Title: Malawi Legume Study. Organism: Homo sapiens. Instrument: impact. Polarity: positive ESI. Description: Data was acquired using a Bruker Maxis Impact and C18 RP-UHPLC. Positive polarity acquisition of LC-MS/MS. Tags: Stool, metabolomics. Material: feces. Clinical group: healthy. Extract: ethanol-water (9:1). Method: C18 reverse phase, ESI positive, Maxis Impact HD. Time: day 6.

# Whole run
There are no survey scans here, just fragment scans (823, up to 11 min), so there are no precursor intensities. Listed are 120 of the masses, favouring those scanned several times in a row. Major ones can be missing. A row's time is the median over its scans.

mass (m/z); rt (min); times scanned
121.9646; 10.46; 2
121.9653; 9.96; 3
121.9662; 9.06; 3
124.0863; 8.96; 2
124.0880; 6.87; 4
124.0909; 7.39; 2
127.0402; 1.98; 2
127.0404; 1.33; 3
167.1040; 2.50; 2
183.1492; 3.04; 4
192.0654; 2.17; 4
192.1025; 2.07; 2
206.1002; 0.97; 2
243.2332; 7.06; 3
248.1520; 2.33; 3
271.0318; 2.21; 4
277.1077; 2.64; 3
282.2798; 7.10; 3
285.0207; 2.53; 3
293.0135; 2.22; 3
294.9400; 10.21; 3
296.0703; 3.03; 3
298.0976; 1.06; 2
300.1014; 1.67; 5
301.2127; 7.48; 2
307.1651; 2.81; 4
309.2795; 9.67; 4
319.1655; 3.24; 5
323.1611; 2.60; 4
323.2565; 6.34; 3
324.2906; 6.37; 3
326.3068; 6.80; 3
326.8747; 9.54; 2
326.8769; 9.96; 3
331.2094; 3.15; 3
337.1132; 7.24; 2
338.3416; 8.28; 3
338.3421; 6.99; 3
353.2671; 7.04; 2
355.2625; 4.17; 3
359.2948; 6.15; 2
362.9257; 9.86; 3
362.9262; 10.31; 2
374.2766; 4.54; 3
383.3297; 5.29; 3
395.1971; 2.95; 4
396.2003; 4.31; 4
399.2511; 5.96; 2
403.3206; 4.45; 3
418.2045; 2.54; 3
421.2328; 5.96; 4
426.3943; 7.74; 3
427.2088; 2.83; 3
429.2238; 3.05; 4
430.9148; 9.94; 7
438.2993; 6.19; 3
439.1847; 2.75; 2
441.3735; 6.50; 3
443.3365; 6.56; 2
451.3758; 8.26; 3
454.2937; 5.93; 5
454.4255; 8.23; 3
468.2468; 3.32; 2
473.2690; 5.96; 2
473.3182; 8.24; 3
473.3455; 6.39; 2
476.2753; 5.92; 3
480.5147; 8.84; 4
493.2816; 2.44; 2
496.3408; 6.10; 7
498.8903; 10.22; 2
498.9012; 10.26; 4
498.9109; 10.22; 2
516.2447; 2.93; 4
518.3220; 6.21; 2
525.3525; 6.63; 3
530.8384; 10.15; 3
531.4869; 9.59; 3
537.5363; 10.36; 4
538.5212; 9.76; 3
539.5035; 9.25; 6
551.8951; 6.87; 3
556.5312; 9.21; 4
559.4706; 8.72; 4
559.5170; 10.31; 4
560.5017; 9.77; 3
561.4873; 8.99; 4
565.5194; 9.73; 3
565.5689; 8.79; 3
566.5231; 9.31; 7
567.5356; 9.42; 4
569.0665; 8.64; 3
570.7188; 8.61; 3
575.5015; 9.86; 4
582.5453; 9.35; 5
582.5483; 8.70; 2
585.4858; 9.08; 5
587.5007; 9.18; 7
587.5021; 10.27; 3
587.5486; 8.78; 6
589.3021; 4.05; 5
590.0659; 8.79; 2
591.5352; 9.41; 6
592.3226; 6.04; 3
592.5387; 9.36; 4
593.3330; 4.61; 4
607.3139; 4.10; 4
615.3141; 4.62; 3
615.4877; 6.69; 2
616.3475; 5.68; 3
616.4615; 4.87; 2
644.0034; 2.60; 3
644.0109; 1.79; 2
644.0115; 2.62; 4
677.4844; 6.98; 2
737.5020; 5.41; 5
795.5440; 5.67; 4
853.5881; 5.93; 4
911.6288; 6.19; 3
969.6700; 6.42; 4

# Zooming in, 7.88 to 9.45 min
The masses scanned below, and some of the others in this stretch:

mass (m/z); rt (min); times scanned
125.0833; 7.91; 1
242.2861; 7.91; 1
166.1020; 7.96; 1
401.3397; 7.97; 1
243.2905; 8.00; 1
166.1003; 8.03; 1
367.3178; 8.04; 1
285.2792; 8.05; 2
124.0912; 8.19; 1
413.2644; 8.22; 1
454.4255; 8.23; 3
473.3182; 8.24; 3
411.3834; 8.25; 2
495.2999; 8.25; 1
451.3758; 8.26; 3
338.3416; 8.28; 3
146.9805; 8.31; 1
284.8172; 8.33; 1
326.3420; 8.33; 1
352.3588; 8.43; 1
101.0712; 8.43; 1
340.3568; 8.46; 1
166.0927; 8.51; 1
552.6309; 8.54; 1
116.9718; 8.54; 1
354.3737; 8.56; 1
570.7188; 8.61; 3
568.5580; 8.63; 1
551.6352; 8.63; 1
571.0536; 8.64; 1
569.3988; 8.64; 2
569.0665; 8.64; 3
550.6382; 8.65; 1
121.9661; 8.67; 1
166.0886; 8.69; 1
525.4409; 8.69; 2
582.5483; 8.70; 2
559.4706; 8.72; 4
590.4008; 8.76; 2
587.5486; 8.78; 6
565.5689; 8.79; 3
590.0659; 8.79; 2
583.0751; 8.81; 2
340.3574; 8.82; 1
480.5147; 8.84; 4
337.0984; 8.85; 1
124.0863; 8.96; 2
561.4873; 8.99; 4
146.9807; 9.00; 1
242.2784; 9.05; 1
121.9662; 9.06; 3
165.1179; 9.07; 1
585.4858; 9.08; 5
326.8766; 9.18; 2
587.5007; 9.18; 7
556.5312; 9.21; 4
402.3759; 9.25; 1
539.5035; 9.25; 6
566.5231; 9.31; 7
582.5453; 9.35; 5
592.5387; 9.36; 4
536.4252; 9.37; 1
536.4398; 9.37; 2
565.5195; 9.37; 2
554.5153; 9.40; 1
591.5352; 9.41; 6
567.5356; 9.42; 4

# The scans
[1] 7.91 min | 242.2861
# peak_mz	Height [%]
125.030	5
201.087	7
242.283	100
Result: Best ion formula, uncertain: C16H36N+. A better scan would help confirm this.

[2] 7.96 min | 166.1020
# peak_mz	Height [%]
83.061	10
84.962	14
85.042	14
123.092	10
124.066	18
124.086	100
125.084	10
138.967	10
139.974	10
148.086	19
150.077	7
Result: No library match. Formula: undetermined.

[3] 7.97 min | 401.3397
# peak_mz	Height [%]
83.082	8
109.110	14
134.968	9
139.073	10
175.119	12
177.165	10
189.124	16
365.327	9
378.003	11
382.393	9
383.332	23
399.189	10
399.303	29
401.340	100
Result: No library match. Formula: undetermined.

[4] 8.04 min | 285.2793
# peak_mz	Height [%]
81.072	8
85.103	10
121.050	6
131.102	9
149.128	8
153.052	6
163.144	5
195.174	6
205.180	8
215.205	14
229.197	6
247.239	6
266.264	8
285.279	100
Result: The ion is C18H37O2+.

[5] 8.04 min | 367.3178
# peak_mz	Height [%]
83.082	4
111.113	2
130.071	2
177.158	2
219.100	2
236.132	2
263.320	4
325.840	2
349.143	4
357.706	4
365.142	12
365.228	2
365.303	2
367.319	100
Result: Best ion formula, uncertain: C21H44NaO3+. A better scan would help confirm this.

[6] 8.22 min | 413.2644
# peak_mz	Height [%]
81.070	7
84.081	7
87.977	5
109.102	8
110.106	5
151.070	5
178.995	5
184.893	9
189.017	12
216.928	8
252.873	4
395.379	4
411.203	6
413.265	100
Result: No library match. Formula: undetermined. Low-mass fragments fit 109.102 C8H13+, 84.081 C5H10N+, 81.070 C6H9+. Often a marker: 84.081 (lysine or pipecolate immonium); isomers are possible.

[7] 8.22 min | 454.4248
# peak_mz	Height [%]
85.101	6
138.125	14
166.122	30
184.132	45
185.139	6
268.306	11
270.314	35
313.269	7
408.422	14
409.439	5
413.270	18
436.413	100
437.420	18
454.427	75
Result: The ion is C28H56NO3+. A better scan would help confirm this. Confidence 0.93.
Peaks:
85.101 C6H13+
166.122 C10H16NO+
270.314 C18H40N+
408.422 C27H54NO+
436.413 C28H54NO2+
454.427 C28H56NO3+ precursor

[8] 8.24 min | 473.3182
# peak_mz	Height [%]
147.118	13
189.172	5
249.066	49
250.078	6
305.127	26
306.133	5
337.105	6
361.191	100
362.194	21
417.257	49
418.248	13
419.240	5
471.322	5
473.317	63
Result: Likely formula C29H45O3P ([M+H]+, ion C29H46O3P+). Confidence 0.89. Likely class: Benzene and substituted derivatives.
Candidates for C29H45O3P [M+H]+, with the chance of each:
CC(C)(C)c1ccc(OP(C)(=O)Oc2ccc(C(C)(C)C)cc2C(C)(C)C)c(C(C)(C)C)c1 (25%)
bis(2,4-ditert-butylphenyl) methyl phosphite, COP(Oc1ccc(C(C)(C)C)cc1C(C)(C)C)Oc1ccc(C(C)(C)C)cc1C(C)(C)C (14%)
Cc1cc(C(C)(C)C)c(OP(O)Oc2ccc(C(C)(C)C)cc2C(C)(C)C)c(C(C)(C)C)c1 (11%)
not listed (50%)
Peaks:
147.118 C11H15+
249.066 C13H14O3P+
361.191 C21H30O3P+
417.257 C25H38O3P+
473.317 C29H46O3P+ precursor

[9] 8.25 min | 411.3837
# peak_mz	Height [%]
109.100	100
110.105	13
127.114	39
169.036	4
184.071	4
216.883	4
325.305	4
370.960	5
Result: Likely formula C26H50O3 ([M+H]+, ion C26H51O3+). A better scan would help confirm this. Confidence 0.73.
Peaks:
109.100 C8H13+

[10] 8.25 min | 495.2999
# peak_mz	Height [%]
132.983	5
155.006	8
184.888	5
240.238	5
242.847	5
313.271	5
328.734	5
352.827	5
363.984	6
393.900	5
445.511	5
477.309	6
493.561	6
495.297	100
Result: Elutes with scan 8, and the two masses fit one molecule, C29H45O3P, as [M+H]+ there and [M+Na]+ here. So this ion is probably C29H45NaO3P+.

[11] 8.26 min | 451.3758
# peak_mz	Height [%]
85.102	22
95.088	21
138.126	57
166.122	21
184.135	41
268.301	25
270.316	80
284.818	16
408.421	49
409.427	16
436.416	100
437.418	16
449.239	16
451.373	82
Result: The ion is C26H52NaO4+. This ion alone may not settle the call. Much of the strong signal is not assigned to this ion.

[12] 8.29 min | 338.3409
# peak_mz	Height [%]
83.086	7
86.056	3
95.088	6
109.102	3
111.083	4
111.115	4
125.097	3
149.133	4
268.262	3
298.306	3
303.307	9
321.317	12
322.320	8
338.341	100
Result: Likely the lipid FA 22:1 amide (C22H43NO, [M+H]+).

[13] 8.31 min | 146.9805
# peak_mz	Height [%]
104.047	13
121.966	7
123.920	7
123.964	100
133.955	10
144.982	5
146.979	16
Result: Reads as inorganic or metal-containing ion. Confidence 0.80.

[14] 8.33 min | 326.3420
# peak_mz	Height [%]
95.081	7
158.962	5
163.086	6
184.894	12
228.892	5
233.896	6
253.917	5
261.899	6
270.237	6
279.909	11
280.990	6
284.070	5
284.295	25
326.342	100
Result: Best ion formula, uncertain: C21H44NO+.

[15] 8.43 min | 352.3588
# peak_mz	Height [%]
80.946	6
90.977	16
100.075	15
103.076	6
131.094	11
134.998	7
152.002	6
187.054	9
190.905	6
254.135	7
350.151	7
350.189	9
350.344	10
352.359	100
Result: Best ion formula, uncertain: C23H46NO+. A better scan would help confirm this.

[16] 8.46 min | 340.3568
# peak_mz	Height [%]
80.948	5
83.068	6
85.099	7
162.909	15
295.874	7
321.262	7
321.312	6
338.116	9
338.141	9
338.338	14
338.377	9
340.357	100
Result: Best ion formula, uncertain: C22H46NO+. A better scan would help confirm this.

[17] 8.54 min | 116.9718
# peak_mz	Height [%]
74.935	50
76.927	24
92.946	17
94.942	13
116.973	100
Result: Reads as inorganic or metal-containing ion. Confidence 0.80.

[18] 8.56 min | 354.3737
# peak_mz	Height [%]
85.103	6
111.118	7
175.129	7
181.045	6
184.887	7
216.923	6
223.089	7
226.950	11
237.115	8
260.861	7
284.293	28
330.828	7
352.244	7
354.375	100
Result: Best ion formula, uncertain: C23H48NO+.

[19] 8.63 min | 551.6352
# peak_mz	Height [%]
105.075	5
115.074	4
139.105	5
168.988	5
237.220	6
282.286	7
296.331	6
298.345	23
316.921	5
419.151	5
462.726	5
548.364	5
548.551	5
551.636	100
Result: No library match. Formula: undetermined.

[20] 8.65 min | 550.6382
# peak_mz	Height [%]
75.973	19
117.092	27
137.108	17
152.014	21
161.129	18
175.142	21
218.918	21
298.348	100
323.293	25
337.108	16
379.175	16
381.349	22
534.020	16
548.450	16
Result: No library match. Formula: undetermined. Low-mass fragments fit 137.108 C8H13N2+, 117.092 C6H13O2+.

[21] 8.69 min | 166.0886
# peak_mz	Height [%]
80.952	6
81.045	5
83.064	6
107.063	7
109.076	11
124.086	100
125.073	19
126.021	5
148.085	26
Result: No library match. Formula: undetermined.

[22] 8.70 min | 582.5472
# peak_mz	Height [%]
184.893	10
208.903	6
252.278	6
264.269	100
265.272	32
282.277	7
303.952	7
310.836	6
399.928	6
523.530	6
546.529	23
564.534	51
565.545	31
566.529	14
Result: Likely the lipid Cer 36:1;O3 (C36H71NO4, [M+H]+). Confidence 0.75.
Peaks:
264.269 C18H34N+
282.277 C18H36NO+
564.534 C36H70NO3+

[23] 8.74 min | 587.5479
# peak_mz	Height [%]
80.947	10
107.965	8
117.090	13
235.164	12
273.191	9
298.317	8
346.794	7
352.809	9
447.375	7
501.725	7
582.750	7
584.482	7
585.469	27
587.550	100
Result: Best ion formula, uncertain: C36H72N2NaO2+. This ion alone may not settle the call.

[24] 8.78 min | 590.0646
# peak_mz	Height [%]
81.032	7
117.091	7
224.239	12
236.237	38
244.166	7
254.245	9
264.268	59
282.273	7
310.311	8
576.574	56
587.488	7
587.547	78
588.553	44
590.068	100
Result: Reads as inorganic or metal-containing ion. A better scan would help confirm this. Confidence 0.78.

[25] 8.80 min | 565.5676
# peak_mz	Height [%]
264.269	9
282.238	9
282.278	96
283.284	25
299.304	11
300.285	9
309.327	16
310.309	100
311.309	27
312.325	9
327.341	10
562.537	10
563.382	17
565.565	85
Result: [M+H]+ of C36H72N2O2; a weak lead is N-[2-(hexadecanoylamino)ethyl]octadecanamide, CCCCCCCCCCCCCCCCCC(=O)NCCNC(=O)CCCCCCCCCCCCCCC or something close to it. A better scan would help confirm this. Confidence 0.69.
Peaks:
264.269 C18H34N+
282.278 C18H36NO+
299.304 C18H39N2O+
309.327 C20H41N2+
310.309 C20H40NO+
312.325 C20H42NO+
565.565 C36H73N2O2+ precursor

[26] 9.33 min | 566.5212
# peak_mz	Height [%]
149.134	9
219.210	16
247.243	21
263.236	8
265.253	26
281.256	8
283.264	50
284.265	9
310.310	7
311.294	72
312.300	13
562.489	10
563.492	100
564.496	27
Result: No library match. Formula: undetermined.

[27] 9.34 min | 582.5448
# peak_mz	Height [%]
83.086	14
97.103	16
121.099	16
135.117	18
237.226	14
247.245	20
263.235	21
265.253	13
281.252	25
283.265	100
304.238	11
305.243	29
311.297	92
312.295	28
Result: Best ion formula, uncertain: C36H72NO4+. Confidence 0.84.
Peaks:
83.086 C6H11+
135.117 C10H15+
265.253 C18H33O+
283.265 C18H35O2+
311.297 C20H39O2+

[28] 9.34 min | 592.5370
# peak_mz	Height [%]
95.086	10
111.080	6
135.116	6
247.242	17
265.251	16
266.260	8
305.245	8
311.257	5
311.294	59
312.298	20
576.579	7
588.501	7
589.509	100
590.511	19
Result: Best ion formula, uncertain: C38H71O4+. What was isolated is the M+1 isotope of that ion.

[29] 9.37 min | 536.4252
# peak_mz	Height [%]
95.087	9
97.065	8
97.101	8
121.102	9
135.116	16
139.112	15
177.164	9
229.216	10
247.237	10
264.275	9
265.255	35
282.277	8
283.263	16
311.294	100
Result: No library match. Formula: undetermined. Low-mass fragments fit 121.102 C9H13+, 97.101 C7H13+.

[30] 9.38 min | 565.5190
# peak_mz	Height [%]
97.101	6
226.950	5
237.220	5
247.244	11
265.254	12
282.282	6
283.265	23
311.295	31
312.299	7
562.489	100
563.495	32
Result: The ion is C36H69O4+. Much of the strong signal is not assigned to this ion.

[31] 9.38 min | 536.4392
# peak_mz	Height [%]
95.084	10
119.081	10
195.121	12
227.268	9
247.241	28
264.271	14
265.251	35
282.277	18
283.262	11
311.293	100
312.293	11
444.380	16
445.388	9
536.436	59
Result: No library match. Formula: undetermined. Low-mass fragments fit 119.081 C4H11N2O2+.

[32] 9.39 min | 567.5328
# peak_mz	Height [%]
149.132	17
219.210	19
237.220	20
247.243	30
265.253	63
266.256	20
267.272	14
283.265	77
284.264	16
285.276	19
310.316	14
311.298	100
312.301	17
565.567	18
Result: Best ion formula, uncertain: C36H71O4+. Confidence 0.83. Likely class: Fatty Acyls.
Peaks:
149.132 C11H17+
219.210 C16H27+
237.220 C16H29O+
247.243 C18H31+
265.253 C18H33O+
283.265 C18H35O2+

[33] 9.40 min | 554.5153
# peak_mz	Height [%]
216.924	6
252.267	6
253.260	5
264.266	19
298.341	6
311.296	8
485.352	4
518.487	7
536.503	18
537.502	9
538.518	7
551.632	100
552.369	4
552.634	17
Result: The ion is C34H68NO4+. Much of the strong signal is not assigned to this ion.

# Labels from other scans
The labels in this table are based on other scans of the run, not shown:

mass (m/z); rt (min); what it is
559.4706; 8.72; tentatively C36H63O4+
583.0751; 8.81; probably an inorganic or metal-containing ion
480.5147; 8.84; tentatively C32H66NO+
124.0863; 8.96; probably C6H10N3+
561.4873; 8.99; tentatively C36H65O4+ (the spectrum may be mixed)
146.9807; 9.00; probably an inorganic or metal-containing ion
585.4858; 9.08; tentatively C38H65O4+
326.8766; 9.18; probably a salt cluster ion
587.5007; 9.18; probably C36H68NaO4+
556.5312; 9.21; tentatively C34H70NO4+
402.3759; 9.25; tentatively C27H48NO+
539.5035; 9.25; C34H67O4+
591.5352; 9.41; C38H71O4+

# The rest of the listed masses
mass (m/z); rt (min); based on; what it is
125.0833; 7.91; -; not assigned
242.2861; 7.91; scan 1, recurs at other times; tentatively C16H36N+ (perhaps background, or a peak's tail)
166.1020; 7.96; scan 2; not assigned
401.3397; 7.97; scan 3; not assigned
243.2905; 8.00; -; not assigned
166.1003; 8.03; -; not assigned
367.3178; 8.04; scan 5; tentatively C21H44NaO3+
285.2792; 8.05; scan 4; probably C18H37O2+
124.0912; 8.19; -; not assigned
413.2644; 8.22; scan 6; not assigned
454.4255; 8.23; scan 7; probably C28H56NO3+
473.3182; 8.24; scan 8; probably C29H45O3P [M+H]+
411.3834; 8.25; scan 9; probably C26H50O3 [M+H]+
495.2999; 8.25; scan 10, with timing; probably [M+Na]+ of the molecule that gives 473.3182 (C29H45O3P)
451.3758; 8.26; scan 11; probably C26H52NaO4+ (the spectrum may be mixed)
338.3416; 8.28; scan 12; likely FA 22:1 amide, C22H43NO [M+H]+, usually a lab contaminant
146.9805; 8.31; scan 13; probably an inorganic or metal-containing ion
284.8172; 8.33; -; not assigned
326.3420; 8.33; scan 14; tentatively C21H44NO+
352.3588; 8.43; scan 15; tentatively C23H46NO+
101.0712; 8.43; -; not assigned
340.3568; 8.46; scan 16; tentatively C22H46NO+
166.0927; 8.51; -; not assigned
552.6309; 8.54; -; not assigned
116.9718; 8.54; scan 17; probably an inorganic or metal-containing ion
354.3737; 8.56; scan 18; tentatively C23H48NO+
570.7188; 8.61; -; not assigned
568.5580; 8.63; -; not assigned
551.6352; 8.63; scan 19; not assigned
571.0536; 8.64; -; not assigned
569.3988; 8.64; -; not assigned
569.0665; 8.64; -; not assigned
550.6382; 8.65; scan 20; not assigned
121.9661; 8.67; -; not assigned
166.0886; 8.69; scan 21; not assigned
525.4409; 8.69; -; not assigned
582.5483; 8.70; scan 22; likely Cer 36:1;O3, C36H71NO4 [M+H]+
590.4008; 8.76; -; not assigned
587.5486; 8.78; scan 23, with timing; probably [M+Na]+ of the molecule that gives 565.5689 (tentatively N-[2-(hexadecanoylamino)ethyl]octadecanamide or an isomer), usually a lab contaminant
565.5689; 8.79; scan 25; tentatively N-[2-(hexadecanoylamino)ethyl]octadecanamide or an isomer, C36H72N2O2 [M+H]+, usually a lab contaminant
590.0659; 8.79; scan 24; probably an inorganic or metal-containing ion
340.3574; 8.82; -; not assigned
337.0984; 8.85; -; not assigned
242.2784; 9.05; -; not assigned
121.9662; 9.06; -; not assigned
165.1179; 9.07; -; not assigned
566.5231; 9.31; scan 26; not assigned
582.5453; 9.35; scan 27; tentatively C36H72NO4+
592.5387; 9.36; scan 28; perhaps an isotope peak of C38H71O4+
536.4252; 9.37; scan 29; not assigned
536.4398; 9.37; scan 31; not assigned
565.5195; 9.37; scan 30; probably C36H69O4+ (the spectrum may be mixed)
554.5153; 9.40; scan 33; probably C34H68NO4+ (the spectrum may be mixed)
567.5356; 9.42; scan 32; tentatively C36H71O4+

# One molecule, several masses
- At 8.24 min, 2 masses probably come from one molecule, C29H45O3P: 473.3182 [M+H]+ and 495.2999 [M+Na]+.
- At 8.79 min, 2 masses probably come from one molecule, tentatively N-[2-(hexadecanoylamino)ethyl]octadecanamide or an isomer (C36H72N2O2), usually a lab contaminant: 565.5689 [M+H]+ and 587.5486 [M+Na]+.